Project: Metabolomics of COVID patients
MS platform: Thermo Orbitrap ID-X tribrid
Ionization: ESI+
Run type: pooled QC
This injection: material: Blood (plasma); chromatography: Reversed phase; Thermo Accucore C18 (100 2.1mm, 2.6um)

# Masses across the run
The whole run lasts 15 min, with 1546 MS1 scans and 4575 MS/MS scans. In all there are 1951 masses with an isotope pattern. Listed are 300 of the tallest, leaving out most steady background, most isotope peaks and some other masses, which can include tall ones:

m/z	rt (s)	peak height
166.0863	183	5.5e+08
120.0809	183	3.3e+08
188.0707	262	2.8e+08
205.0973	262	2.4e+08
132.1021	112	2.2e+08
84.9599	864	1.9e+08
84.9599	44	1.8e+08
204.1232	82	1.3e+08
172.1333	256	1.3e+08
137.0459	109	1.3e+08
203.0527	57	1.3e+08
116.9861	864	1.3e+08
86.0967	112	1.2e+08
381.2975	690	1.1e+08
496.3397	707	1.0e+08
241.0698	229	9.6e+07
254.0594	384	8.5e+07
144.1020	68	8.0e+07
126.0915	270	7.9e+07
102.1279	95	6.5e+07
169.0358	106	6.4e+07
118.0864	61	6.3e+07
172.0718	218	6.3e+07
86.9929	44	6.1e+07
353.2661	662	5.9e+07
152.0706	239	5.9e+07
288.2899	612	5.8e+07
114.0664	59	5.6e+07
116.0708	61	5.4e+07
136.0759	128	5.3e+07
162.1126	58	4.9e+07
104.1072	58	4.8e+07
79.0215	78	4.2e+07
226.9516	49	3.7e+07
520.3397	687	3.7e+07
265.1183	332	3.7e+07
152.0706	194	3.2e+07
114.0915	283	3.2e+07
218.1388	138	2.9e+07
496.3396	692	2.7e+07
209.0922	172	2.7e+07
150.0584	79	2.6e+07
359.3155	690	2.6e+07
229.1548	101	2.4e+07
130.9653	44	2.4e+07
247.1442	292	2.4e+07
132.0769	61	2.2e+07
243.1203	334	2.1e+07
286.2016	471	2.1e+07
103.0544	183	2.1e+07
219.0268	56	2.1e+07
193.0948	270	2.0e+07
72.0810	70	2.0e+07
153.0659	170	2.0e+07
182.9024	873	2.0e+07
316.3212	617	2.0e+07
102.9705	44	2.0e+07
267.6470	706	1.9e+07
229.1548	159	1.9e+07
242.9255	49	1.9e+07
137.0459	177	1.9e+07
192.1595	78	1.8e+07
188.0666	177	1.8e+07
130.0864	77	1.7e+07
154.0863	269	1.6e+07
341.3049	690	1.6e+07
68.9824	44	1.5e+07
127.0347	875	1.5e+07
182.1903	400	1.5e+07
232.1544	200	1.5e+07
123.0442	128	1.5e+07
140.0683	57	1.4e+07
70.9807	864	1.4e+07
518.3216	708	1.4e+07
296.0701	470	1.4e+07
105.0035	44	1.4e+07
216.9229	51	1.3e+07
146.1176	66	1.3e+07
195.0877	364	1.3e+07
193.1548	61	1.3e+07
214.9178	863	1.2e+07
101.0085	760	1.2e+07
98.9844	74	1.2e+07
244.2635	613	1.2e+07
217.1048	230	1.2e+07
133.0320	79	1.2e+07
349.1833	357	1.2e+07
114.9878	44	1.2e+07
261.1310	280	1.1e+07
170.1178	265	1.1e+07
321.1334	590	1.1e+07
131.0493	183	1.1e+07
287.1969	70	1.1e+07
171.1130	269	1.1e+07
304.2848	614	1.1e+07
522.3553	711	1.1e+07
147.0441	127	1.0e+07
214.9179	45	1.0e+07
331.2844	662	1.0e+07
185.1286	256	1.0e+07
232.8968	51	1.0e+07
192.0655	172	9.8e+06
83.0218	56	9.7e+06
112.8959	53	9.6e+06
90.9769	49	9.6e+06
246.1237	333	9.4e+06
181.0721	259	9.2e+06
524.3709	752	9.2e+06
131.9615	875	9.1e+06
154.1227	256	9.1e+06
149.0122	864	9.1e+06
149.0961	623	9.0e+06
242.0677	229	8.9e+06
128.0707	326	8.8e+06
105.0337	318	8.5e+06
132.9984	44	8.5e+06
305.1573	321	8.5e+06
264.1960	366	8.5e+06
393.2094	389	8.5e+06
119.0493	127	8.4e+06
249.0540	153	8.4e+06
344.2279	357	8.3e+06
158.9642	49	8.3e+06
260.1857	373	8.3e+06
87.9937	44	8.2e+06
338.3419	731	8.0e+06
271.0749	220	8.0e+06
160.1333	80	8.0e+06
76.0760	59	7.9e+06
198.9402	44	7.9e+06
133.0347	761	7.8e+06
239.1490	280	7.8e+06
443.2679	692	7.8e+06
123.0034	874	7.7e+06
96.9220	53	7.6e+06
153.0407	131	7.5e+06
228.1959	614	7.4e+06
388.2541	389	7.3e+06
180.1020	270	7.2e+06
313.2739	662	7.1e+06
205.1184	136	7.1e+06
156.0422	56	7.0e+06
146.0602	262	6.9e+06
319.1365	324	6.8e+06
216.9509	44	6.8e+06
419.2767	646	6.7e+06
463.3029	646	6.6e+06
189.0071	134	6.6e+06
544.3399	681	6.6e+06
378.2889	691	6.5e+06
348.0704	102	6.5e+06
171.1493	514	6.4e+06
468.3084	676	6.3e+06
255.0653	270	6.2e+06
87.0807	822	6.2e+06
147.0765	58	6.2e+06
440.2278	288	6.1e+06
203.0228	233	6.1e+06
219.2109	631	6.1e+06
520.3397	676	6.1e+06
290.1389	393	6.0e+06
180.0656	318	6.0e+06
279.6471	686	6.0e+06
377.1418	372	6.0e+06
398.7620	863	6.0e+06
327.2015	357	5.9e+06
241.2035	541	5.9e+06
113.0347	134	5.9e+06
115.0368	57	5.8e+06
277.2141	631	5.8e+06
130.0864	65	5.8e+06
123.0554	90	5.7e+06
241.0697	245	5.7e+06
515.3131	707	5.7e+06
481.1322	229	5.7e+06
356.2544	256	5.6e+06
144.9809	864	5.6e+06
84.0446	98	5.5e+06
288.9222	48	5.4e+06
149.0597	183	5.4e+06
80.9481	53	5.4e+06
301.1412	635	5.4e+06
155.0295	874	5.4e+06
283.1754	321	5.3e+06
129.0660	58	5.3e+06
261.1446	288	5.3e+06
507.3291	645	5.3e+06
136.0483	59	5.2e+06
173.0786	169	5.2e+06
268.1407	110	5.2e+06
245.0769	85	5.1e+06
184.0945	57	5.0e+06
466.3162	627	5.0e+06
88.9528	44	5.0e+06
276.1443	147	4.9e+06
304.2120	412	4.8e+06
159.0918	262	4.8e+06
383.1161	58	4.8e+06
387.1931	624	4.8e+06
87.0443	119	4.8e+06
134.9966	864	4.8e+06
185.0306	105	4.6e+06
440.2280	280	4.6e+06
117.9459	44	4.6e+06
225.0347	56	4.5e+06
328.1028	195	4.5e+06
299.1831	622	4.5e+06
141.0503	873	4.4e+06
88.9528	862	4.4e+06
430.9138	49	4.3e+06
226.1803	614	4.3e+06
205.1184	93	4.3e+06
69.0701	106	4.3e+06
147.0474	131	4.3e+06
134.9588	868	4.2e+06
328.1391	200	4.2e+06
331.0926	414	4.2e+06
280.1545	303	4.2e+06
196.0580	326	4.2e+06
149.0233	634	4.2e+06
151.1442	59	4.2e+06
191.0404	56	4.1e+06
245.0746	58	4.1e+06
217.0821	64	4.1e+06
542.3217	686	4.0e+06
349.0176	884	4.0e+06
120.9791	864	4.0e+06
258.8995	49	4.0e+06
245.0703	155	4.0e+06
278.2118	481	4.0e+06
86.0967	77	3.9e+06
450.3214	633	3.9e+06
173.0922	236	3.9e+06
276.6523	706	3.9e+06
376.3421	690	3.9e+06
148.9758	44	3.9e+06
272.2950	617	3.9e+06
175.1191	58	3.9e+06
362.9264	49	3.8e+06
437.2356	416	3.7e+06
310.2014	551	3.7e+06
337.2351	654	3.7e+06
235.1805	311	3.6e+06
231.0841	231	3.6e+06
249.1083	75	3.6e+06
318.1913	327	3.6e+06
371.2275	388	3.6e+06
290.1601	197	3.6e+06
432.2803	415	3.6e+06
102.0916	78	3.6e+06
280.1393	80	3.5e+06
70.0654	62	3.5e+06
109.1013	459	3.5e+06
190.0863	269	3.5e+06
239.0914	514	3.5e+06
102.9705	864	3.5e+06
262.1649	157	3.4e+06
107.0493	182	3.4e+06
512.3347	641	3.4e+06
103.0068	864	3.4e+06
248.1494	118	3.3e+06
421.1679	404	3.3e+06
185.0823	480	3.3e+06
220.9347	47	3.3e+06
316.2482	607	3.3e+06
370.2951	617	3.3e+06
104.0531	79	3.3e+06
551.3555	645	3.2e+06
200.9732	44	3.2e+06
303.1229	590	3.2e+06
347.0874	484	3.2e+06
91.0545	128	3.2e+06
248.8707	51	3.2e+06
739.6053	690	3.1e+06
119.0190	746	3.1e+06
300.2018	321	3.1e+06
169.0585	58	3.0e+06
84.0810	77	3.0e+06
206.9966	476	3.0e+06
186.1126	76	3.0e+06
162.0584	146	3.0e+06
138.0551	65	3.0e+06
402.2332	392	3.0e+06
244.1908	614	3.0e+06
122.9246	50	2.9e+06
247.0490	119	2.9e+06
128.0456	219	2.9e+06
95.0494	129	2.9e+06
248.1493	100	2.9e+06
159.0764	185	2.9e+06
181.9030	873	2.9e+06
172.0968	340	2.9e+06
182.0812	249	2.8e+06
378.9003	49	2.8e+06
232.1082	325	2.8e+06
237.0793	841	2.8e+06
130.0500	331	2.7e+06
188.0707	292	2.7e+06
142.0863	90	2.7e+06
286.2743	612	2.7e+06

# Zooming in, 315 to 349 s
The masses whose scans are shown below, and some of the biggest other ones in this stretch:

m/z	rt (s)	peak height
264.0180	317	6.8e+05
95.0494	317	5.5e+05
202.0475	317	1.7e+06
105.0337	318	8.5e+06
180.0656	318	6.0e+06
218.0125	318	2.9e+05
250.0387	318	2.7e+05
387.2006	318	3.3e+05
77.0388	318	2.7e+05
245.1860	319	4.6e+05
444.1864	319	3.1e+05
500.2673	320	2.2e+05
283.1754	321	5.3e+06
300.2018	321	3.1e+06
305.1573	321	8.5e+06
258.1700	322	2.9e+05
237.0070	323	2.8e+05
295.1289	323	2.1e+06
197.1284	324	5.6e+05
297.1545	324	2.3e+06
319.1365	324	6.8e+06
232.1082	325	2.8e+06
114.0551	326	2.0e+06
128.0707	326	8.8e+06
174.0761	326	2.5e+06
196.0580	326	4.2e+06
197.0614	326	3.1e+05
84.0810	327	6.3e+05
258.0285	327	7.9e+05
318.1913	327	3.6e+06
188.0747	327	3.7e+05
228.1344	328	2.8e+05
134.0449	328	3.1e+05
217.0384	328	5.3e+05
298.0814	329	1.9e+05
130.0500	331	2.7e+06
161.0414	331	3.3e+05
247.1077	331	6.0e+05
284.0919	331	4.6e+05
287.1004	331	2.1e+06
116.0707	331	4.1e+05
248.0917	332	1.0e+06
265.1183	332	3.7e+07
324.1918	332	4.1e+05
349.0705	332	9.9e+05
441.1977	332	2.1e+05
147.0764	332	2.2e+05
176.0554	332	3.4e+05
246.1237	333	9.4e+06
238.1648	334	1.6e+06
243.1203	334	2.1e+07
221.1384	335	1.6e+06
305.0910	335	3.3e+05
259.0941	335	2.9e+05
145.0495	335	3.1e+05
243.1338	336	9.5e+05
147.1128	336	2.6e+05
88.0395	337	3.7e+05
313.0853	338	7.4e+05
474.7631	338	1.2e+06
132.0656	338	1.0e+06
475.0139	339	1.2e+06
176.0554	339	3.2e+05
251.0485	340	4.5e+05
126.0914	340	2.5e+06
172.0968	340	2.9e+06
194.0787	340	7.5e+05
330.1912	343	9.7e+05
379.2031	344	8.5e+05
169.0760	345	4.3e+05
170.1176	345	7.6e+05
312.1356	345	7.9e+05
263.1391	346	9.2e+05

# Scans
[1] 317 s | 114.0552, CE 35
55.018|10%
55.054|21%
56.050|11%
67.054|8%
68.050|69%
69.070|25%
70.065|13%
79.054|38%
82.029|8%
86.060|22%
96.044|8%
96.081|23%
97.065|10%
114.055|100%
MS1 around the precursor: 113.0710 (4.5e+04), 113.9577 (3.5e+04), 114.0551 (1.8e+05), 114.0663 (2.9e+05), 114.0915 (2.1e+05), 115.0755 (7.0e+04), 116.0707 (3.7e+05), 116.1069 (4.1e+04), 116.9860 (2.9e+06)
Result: Ion C5H8NO2+, likely [M+H]+ of C5H7NO2; structure open. (p = 0.84) The spectrum may be mixed.
Annotated peaks: 55.018 C3H3O+ loss of C2H5NO | 55.054 C4H7+ loss of CHNO2 | 56.050 C3H6N+ loss of C2H2O2 | 68.050 C4H6N+ loss of CH2O2 | 70.065 C4H8N+ loss of CO2 | 82.029 C4H4NO+ loss of CH4O | 86.060 C4H8NO+ loss of CO | 96.044 C5H6NO+ loss of H2O | 114.055 precursor

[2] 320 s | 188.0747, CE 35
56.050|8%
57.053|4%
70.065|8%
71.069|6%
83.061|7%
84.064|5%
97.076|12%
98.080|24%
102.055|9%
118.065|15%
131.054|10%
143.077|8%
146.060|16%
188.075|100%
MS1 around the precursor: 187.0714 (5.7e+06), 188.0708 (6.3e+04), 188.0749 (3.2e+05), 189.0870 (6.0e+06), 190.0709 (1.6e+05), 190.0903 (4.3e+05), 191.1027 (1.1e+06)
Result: Ion formula C7H11N2O4+; adduct and structure open. What was isolated is the M+1 isotope of that ion.

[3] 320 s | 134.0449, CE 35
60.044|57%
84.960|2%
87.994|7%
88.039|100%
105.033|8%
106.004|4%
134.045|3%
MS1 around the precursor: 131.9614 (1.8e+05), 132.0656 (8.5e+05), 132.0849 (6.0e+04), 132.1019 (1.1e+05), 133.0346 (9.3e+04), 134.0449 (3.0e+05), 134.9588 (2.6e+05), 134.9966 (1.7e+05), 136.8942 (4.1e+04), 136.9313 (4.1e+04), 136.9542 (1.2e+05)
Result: Likely Iminodiacetic acid, O=C(O)CNCC(=O)O (C4H7NO4, [M+H]+). (p = 0.79). Likely class: Carboxylic acids and derivatives.
Annotated peaks: 60.044 C2H6NO+ loss of C2H2O3 | 88.039 C3H6NO2+ loss of CH2O2 | 134.045 precursor
Ranked candidates for C4H7NO4 [M+H]+: 79% Iminodiacetic acid, O=C(O)CNCC(=O)O | 21% not listed

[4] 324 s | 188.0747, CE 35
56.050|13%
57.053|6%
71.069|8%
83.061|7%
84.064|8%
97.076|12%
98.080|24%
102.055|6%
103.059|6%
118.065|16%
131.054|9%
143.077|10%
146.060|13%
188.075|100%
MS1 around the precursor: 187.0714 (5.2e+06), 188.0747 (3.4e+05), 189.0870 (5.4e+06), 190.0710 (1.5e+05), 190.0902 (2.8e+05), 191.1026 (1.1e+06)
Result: Ion formula C7H11N2O4+; adduct and structure open. What was isolated is the M+1 isotope of that ion.

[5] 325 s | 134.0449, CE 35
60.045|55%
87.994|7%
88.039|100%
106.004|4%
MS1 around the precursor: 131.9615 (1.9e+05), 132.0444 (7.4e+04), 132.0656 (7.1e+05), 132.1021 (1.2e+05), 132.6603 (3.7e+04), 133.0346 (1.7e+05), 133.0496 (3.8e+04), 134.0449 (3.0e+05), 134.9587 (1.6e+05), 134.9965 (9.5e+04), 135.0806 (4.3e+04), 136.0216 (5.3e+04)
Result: Likely Iminodiacetic acid, O=C(O)CNCC(=O)O (C4H7NO4, [M+H]+). (p = 0.79). Likely class: Carboxylic acids and derivatives.
Annotated peaks: 60.045 C2H6NO+ loss of C2H2O3 | 88.039 C3H6NO2+ loss of CH2O2
Ranked candidates for C4H7NO4 [M+H]+: 79% Iminodiacetic acid, O=C(O)CNCC(=O)O | 21% not listed

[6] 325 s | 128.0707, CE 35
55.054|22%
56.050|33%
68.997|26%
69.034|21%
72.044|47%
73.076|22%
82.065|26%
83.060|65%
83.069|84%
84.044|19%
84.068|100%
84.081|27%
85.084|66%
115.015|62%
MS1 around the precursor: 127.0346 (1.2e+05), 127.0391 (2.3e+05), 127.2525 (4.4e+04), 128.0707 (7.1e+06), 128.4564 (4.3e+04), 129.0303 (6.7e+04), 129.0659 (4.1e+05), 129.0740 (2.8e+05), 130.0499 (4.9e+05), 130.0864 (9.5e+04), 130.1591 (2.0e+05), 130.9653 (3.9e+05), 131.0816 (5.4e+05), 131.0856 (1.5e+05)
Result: Ion formula probably C6H10NO2+. Much of the strong signal is not assigned to this ion.

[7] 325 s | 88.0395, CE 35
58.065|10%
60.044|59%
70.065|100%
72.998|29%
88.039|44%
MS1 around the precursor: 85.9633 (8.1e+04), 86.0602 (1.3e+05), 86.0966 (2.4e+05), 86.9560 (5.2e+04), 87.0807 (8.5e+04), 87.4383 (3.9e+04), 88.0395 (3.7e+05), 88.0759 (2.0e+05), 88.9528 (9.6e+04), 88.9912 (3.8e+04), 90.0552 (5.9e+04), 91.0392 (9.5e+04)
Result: Ion formula probably C3H6NO2+. May be an in-source fragment.

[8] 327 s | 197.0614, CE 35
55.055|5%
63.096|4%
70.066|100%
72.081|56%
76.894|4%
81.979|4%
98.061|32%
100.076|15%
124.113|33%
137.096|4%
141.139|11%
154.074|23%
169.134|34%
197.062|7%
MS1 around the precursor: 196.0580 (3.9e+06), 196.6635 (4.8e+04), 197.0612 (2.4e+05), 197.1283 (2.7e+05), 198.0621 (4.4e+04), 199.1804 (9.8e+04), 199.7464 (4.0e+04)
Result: Low-mass fragments fit 72.081 C4H10N+, 70.066 C4H8N+, 55.055 C4H7+. Commonly read as 70.066 (proline immonium), though other structures fit. The spectrum may be mixed.

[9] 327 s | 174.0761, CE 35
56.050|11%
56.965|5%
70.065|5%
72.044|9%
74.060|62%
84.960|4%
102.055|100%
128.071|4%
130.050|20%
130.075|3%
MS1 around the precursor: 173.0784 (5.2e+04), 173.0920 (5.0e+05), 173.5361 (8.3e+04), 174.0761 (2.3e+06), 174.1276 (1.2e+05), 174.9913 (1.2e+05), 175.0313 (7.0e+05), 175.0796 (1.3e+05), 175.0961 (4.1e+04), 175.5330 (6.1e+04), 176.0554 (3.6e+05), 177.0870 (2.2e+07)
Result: Ion formula C7H12NO4+; adduct and structure open. (p = 0.95). Likely class: Carboxylic acids and derivatives.
Annotated peaks: 56.050 C3H6N+ | 70.065 C4H8N+ | 72.044 C3H6NO+ | 74.060 C3H8NO+ | 102.055 C4H8NO2+ loss of C3H4O2 | 128.071 C6H10NO2+ loss of CH2O2 | 130.050 C5H8NO3+ loss of C2H4O

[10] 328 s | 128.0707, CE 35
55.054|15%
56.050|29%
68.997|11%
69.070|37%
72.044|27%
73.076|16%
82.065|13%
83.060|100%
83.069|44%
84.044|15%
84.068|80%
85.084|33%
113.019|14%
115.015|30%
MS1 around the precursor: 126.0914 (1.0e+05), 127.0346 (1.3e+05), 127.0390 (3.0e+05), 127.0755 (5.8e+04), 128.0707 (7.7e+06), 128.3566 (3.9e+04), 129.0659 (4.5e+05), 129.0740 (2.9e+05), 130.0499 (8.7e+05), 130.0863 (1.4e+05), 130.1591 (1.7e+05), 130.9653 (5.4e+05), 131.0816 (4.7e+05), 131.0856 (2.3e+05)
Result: Ion formula probably C6H10NO2+. Much of the strong signal is not assigned to this ion.

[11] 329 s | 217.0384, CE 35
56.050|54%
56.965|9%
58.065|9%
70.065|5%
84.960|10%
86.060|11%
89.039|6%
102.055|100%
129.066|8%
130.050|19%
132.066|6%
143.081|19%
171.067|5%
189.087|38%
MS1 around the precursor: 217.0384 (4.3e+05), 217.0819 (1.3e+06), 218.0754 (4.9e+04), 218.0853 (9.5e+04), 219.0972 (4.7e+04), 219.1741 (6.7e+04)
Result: Low-mass fragments fit 130.050 C5H8NO3+, 129.066 C5H9N2O2+, 102.055 C4H8NO2+, 86.060 C4H8NO+, 70.065 C4H8N+, 58.065 C3H8N+, 56.050 C3H6N+. The spectrum may be mixed.

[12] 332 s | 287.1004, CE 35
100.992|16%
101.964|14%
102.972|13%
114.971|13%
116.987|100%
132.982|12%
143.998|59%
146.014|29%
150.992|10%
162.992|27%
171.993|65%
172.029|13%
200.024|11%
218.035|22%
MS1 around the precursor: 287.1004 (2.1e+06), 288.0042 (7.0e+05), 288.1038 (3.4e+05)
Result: Ion formula C13H16N2NaO4+; adduct and structure open. Another ion of the same compound would help confirm this. Much of the strong signal is not assigned to this ion.

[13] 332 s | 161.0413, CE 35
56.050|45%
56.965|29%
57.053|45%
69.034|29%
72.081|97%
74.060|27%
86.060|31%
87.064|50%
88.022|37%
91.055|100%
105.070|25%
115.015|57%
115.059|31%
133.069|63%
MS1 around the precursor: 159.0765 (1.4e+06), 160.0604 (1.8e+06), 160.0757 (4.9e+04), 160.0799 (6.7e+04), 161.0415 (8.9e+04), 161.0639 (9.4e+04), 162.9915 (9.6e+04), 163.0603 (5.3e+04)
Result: Unknown. The spectrum may be mixed.

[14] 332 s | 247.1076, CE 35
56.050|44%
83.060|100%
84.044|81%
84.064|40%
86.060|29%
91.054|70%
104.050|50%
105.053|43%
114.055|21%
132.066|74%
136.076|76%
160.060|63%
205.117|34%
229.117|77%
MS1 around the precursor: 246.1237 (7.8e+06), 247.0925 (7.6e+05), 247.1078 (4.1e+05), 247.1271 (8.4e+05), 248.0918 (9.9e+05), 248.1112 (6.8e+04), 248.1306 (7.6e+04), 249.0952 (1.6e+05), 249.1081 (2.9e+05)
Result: Ion formula probably C13H15N2O3+. (p = 0.88) Likely class: Carboxylic acids and derivatives. The spectrum may be mixed.
Annotated peaks: 56.050 C3H6N+ | 83.060 C4H7N2+ | 84.044 C4H6NO+ | 86.060 C4H8NO+ | 91.054 C7H7+ | 104.050 C7H6N+ | 114.055 C5H8NO2+ | 132.066 C5H10NO3+ | 136.076 C8H10NO+

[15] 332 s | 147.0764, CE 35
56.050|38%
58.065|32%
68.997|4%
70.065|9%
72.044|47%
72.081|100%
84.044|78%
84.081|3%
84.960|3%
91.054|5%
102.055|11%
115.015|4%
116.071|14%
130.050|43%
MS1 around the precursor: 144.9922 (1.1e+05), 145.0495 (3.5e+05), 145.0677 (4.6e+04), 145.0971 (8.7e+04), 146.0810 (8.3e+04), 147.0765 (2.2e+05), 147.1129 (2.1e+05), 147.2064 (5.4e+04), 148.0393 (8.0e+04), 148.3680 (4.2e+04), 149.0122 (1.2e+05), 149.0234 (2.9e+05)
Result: Ion C5H11N2O3+, likely [M+H]+ of C5H10N2O3; structure open. (p = 0.89) Likely class: Carboxylic acids and derivatives. The spectrum may be mixed.
Annotated peaks: 56.050 C3H6N+ loss of C2H5NO3 | 58.065 C3H8N+ loss of C2H3NO3 | 68.997 C3HO2+ | 70.065 C4H8N+ loss of CH3NO3 | 72.044 C3H6NO+ loss of C2H5NO2 | 72.081 C4H10N+ loss of CHNO3 | 84.044 C4H6NO+ loss of CH5NO2 | 102.055 C4H8NO2+ loss of CH3NO | 130.050 C5H8NO3+ loss of NH3
Ranked candidates for C5H10N2O3 [M+H]+: 44% Glutamine, NC(=O)CCC(N)C(=O)O | 3% beta-Ala-Gly, NCCC(=O)NCC(=O)O | 53% not listed

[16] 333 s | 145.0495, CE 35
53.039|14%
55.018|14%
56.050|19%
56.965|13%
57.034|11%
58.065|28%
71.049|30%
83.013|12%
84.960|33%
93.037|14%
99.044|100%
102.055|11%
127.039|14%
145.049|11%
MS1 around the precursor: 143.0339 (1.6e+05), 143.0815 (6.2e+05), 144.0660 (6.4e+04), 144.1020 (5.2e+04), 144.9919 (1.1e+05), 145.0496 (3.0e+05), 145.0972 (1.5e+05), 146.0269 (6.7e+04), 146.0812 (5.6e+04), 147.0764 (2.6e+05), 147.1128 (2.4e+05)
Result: Ion formula C6H9O4+; adduct and structure open. (p = 1.00).
Annotated peaks: 53.039 C4H5+ loss of C2H4O4 | 55.018 C3H3O+ loss of C3H6O3 | 57.034 C3H5O+ loss of C3H4O3 | 71.049 C4H7O+ loss of C2H2O3 | 83.013 C4H3O2+ loss of C2H6O2 | 99.044 C5H7O2+ loss of CH2O2 | 127.039 C6H7O3+ loss of H2O | 145.049 precursor

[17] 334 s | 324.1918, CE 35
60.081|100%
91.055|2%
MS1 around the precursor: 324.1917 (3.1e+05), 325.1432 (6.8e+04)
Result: Ion formula probably C16H26N3O4+. (p = 0.63).
Annotated peaks: 60.081 C3H10N+

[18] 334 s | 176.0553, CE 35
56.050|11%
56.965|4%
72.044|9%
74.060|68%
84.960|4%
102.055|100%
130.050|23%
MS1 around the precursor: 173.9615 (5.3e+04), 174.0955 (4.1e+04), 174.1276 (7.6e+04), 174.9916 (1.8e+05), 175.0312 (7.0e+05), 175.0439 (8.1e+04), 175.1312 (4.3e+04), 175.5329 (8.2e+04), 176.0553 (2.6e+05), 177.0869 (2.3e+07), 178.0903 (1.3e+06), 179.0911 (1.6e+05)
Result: Ion formula C6H10NO5+; adduct and structure open. (p = 1.00). Likely class: Carboxylic acids and derivatives.
Annotated peaks: 56.050 C3H6N+ | 72.044 C3H6NO+ | 74.060 C3H8NO+ | 102.055 C4H8NO2+ loss of C2H2O3 | 130.050 C5H8NO3+ loss of CH2O2

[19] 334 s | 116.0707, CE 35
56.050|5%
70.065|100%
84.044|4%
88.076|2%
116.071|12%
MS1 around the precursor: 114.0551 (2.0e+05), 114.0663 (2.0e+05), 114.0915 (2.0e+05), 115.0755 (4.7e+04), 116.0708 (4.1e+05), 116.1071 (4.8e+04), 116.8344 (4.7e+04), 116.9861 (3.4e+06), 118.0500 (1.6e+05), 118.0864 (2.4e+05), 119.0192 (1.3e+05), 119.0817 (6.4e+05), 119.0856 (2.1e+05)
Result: Ion formula C5H10NO2+; adduct and structure open. (p = 1.00). Likely class: Carboxylic acids and derivatives.
Annotated peaks: 56.050 C3H6N+ loss of C2H4O2 | 70.065 C4H8N+ loss of CH2O2 | 84.044 C4H6NO+ loss of CH4O | 116.071 precursor

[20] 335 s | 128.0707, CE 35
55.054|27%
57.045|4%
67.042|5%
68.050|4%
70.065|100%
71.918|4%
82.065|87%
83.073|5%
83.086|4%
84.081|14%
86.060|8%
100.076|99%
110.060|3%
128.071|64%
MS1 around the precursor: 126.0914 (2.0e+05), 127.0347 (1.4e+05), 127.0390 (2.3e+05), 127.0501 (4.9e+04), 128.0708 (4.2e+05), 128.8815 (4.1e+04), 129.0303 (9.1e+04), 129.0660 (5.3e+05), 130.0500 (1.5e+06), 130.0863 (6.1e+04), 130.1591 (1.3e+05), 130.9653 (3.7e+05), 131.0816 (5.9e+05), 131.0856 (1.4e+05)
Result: Ion formula C6H10NO2+; adduct and structure open. (p = 0.99).
Annotated peaks: 55.054 C4H7+ loss of C2H3NO2 | 68.050 C4H6N+ loss of C2H4O2 | 70.065 C4H8N+ loss of C2H2O2 | 82.065 C5H8N+ loss of CH2O2 | 84.081 C5H10N+ loss of CO2 | 86.060 C4H8NO+ loss of C2H2O | 100.076 C5H10NO+ loss of CO | 128.071 precursor

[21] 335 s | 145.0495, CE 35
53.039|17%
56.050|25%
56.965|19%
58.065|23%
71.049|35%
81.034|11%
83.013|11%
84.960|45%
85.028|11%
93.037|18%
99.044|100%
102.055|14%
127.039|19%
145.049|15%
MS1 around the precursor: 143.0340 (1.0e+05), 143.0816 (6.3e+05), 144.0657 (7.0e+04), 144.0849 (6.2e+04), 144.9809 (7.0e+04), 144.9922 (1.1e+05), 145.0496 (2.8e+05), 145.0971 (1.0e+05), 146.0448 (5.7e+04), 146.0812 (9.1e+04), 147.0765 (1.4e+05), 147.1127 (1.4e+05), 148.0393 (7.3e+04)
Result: Ion formula C6H9O4+; adduct and structure open. (p = 1.00).
Annotated peaks: 53.039 C4H5+ loss of C2H4O4 | 71.049 C4H7O+ loss of C2H2O3 | 81.034 C5H5O+ loss of CH2O2 + H2O | 83.013 C4H3O2+ loss of C2H6O2 | 85.028 C4H5O2+ loss of C2H4O2 | 99.044 C5H7O2+ loss of CH2O2 | 127.039 C6H7O3+ loss of H2O | 145.049 precursor

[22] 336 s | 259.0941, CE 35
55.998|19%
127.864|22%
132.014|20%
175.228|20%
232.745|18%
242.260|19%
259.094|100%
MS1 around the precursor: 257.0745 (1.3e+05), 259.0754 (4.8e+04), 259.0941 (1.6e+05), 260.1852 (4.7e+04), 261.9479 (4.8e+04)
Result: Ion formula probably C10H20KO5+. Another ion of the same compound would help confirm this.

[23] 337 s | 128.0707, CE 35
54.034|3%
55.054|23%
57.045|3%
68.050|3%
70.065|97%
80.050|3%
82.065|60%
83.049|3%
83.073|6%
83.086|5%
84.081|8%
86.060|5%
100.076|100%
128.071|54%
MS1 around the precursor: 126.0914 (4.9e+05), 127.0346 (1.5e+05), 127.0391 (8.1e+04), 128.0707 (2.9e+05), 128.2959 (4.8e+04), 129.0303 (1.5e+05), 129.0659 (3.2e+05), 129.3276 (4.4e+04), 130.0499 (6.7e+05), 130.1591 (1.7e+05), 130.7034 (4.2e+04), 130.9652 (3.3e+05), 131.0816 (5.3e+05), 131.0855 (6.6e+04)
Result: Ion formula C6H10NO2+; adduct and structure open. (p = 0.99).
Annotated peaks: 55.054 C4H7+ loss of C2H3NO2 | 70.065 C4H8N+ loss of C2H2O2 | 82.065 C5H8N+ loss of CH2O2 | 84.081 C5H10N+ loss of CO2 | 86.060 C4H8NO+ loss of C2H2O | 100.076 C5H10NO+ loss of CO | 128.071 precursor

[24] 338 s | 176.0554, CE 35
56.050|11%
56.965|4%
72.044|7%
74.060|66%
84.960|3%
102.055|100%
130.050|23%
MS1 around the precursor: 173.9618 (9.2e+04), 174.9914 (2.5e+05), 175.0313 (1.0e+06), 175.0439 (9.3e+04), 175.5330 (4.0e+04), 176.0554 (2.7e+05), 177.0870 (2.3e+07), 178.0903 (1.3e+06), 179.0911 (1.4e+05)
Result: Ion formula C6H10NO5+; adduct and structure open. (p = 1.00). Likely class: Carboxylic acids and derivatives.
Annotated peaks: 56.050 C3H6N+ | 72.044 C3H6NO+ | 74.060 C3H8NO+ | 102.055 C4H8NO2+ loss of C2H2O3 | 130.050 C5H8NO3+ loss of CH2O2

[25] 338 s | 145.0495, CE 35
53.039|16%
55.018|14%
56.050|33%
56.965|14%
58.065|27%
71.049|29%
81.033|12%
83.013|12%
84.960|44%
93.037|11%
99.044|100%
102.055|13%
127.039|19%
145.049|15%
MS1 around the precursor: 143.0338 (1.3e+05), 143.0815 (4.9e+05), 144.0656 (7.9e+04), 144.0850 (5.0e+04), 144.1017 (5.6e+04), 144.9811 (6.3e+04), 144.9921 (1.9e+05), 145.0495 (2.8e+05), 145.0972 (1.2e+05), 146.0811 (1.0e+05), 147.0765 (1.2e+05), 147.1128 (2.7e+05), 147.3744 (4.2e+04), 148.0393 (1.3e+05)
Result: Ion formula C6H9O4+; adduct and structure open. (p = 1.00).
Annotated peaks: 53.039 C4H5+ loss of C2H4O4 | 55.018 C3H3O+ loss of C3H6O3 | 71.049 C4H7O+ loss of C2H2O3 | 81.033 C5H5O+ loss of CH2O2 + H2O | 83.013 C4H3O2+ loss of C2H6O2 | 99.044 C5H7O2+ loss of CH2O2 | 127.039 C6H7O3+ loss of H2O | 145.049 precursor

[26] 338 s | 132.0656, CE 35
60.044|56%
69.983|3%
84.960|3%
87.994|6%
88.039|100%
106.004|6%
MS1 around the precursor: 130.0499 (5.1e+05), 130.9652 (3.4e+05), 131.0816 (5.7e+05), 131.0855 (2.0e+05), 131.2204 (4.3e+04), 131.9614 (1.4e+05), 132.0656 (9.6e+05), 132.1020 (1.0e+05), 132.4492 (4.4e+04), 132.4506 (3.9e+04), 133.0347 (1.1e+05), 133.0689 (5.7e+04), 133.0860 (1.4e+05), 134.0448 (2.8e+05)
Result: Ion formula C5H10NO3+; adduct and structure open. May be an in-source fragment. (p = 0.99).
Annotated peaks: 60.044 C2H6NO+ loss of C3H4O2 | 88.039 C3H6NO2+ loss of C2H4O

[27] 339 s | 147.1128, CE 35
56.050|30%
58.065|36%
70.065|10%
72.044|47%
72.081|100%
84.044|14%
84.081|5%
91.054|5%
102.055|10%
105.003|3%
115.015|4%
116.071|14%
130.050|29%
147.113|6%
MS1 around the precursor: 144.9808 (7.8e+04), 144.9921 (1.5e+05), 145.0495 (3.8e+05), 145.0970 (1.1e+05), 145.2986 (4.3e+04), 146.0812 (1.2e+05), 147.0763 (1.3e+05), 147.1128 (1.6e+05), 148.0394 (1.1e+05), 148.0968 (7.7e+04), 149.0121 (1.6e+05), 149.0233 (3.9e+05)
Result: Ion formula C6H15N2O2+; adduct and structure open. (p = 1.00).
Annotated peaks: 56.050 C3H6N+ loss of C3H9NO2 | 58.065 C3H8N+ loss of C3H7NO2 | 70.065 C4H8N+ loss of C2H7NO2 | 72.044 C3H6NO+ loss of C3H9NO | 72.081 C4H10N+ loss of C2H5NO2 | 84.044 C4H6NO+ | 84.081 C5H10N+ loss of CH5NO2 | 102.055 C4H8NO2+ loss of C2H7N | 116.071 C5H10NO2+ loss of CH5N | 147.113 precursor

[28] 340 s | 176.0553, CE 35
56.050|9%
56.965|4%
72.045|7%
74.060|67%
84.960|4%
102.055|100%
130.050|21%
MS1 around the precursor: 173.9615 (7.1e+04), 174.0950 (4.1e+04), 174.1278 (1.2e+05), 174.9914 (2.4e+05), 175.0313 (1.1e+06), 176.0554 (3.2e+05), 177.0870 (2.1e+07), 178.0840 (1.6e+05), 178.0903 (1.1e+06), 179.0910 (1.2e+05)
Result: Ion formula C6H10NO5+; adduct and structure open. (p = 1.00). Likely class: Carboxylic acids and derivatives.
Annotated peaks: 56.050 C3H6N+ | 72.045 C3H6NO+ | 74.060 C3H8NO+ | 102.055 C4H8NO2+ loss of C2H2O3 | 130.050 C5H8NO3+ loss of CH2O2

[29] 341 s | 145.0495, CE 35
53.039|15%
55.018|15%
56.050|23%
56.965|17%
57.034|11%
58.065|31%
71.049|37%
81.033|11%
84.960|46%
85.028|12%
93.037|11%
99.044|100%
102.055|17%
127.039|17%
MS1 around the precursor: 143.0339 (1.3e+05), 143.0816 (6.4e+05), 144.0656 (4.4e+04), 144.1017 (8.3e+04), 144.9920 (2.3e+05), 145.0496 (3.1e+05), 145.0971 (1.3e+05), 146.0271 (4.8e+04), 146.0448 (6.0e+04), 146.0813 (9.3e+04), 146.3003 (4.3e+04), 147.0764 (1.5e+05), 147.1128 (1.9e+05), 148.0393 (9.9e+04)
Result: Ion formula C6H9O4+; adduct and structure open. (p = 1.00).
Annotated peaks: 53.039 C4H5+ loss of C2H4O4 | 55.018 C3H3O+ loss of C3H6O3 | 57.034 C3H5O+ loss of C3H4O3 | 71.049 C4H7O+ loss of C2H2O3 | 81.033 C5H5O+ loss of CH2O2 + H2O | 85.028 C4H5O2+ loss of C2H4O2 | 99.044 C5H7O2+ loss of CH2O2 | 127.039 C6H7O3+ loss of H2O

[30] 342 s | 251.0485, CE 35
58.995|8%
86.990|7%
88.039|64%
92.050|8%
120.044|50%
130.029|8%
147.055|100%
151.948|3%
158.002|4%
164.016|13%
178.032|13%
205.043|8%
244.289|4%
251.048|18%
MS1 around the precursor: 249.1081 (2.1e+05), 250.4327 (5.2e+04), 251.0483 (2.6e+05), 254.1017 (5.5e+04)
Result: Ion C11H11N2O3S+, likely [M+H]+ of C11H10N2O3S; structure open. (p = 0.99).
Annotated peaks: 58.995 C2H3S+ | 86.990 C3H3OS+ | 88.039 C3H6NO2+ | 92.050 C6H6N+ | 120.044 C7H6NO+ | 147.055 C8H7N2O+ | 164.016 C8H6NOS+ loss of C3H5NO2 | 178.032 C9H8NOS+ loss of C2H3NO2 | 205.043 C10H9N2OS+ loss of CH2O2 | 251.048 precursor
Ranked candidates for C11H10N2O3S [M+H]+: 26% O=C(O)C1CSC2(N1)C(=O)Nc1ccccc12 | 9% O=C(O)C1CSC2Nc3ccccc3C(=O)N21 (in silico) | 65% not listed

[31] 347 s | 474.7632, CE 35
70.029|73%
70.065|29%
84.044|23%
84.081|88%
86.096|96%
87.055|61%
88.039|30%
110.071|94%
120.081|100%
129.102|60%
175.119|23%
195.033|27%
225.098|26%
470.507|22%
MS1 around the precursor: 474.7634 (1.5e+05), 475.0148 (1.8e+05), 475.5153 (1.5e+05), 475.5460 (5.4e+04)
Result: Low-mass fragments fit 129.102 C6H13N2O+, 120.081 C8H10N+, 110.071 C5H8N3+, 88.039 C3H6NO2+, 87.055 C3H7N2O+, 86.096 C5H12N+, 84.081 C5H10N+, 84.044 C4H6NO+, 70.065 C4H8N+, 70.029 C3H4NO+. Commonly read as 120.081 (phenylalanine immonium), 110.071 (histidine immonium), 86.096 (leucine or isoleucine immonium), though other structures fit. The spectrum may be mixed.

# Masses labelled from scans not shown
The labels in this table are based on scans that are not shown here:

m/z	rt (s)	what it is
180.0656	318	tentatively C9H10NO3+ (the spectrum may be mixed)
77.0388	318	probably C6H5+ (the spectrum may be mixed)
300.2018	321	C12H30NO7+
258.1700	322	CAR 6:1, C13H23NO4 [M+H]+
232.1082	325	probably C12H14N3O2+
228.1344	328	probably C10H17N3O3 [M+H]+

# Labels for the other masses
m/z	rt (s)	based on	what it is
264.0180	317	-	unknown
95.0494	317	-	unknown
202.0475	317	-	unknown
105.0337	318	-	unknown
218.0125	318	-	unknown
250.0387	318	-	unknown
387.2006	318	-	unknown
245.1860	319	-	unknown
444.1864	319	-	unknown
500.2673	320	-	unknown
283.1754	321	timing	probably [M+H]+ of the molecule that gives 300.2018 (C12H26O7)
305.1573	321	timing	probably [M+Na]+ of the molecule that gives 300.2018 (C12H26O7)
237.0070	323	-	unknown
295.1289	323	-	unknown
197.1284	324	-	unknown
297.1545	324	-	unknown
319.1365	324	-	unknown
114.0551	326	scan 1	probably C5H7NO2 [M+H]+ (the spectrum may be mixed)
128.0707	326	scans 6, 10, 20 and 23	tentatively C6H10NO2+ (the spectrum may be mixed)
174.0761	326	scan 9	C7H12NO4+
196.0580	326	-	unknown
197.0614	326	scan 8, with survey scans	probably an isotope peak of 196.0580
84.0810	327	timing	probably an in-source fragment of the molecule that gives 128.0707 (tentatively C6H10NO2+)
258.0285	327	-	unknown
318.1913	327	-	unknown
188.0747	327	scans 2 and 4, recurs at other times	perhaps an isotope peak of C7H11N2O4+ (perhaps background, or a peak's tail)
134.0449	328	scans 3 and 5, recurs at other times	likely Iminodiacetic acid, C4H7NO4 [M+H]+ (perhaps background, or a peak's tail)
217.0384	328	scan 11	unknown
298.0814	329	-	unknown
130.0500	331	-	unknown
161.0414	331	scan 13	unknown
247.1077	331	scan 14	tentatively C13H15N2O3+ (the spectrum may be mixed)
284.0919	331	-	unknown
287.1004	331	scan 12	probably C13H16N2NaO4+ (the spectrum may be mixed)
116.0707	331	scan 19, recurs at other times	C5H10NO2+ (perhaps background, or a peak's tail)
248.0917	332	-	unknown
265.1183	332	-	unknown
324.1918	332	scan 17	tentatively C16H26N3O4+
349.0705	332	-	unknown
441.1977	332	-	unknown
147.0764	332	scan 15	probably C5H10N2O3 [M+H]+ (the spectrum may be mixed)
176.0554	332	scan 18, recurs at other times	C6H10NO5+ (perhaps background, or a peak's tail)
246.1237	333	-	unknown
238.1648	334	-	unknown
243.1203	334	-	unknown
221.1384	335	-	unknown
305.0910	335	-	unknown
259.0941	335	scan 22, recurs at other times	tentatively C10H20KO5+ (perhaps background, or a peak's tail)
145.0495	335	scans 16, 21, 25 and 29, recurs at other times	C6H9O4+ (perhaps background, or a peak's tail)
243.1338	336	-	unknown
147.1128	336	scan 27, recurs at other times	C6H15N2O2+ (perhaps background, or a peak's tail)
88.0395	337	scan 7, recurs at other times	tentatively C3H6NO2+ (perhaps background, or a peak's tail)
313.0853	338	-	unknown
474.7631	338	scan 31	unknown
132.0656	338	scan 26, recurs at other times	C5H10NO3+ (perhaps background, or a peak's tail)
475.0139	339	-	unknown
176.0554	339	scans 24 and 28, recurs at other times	C6H10NO5+ (perhaps background, or a peak's tail)
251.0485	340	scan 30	probably C11H10N2O3S [M+H]+
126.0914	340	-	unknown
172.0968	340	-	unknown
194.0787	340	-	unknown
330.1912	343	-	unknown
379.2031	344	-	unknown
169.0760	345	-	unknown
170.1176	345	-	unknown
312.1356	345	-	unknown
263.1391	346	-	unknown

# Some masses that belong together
- At 321 s, 3 masses probably come from one molecule, C12H26O7: 300.2018 [M+NH4]+, 283.1754 [M+H]+ and 305.1573 [M+Na]+.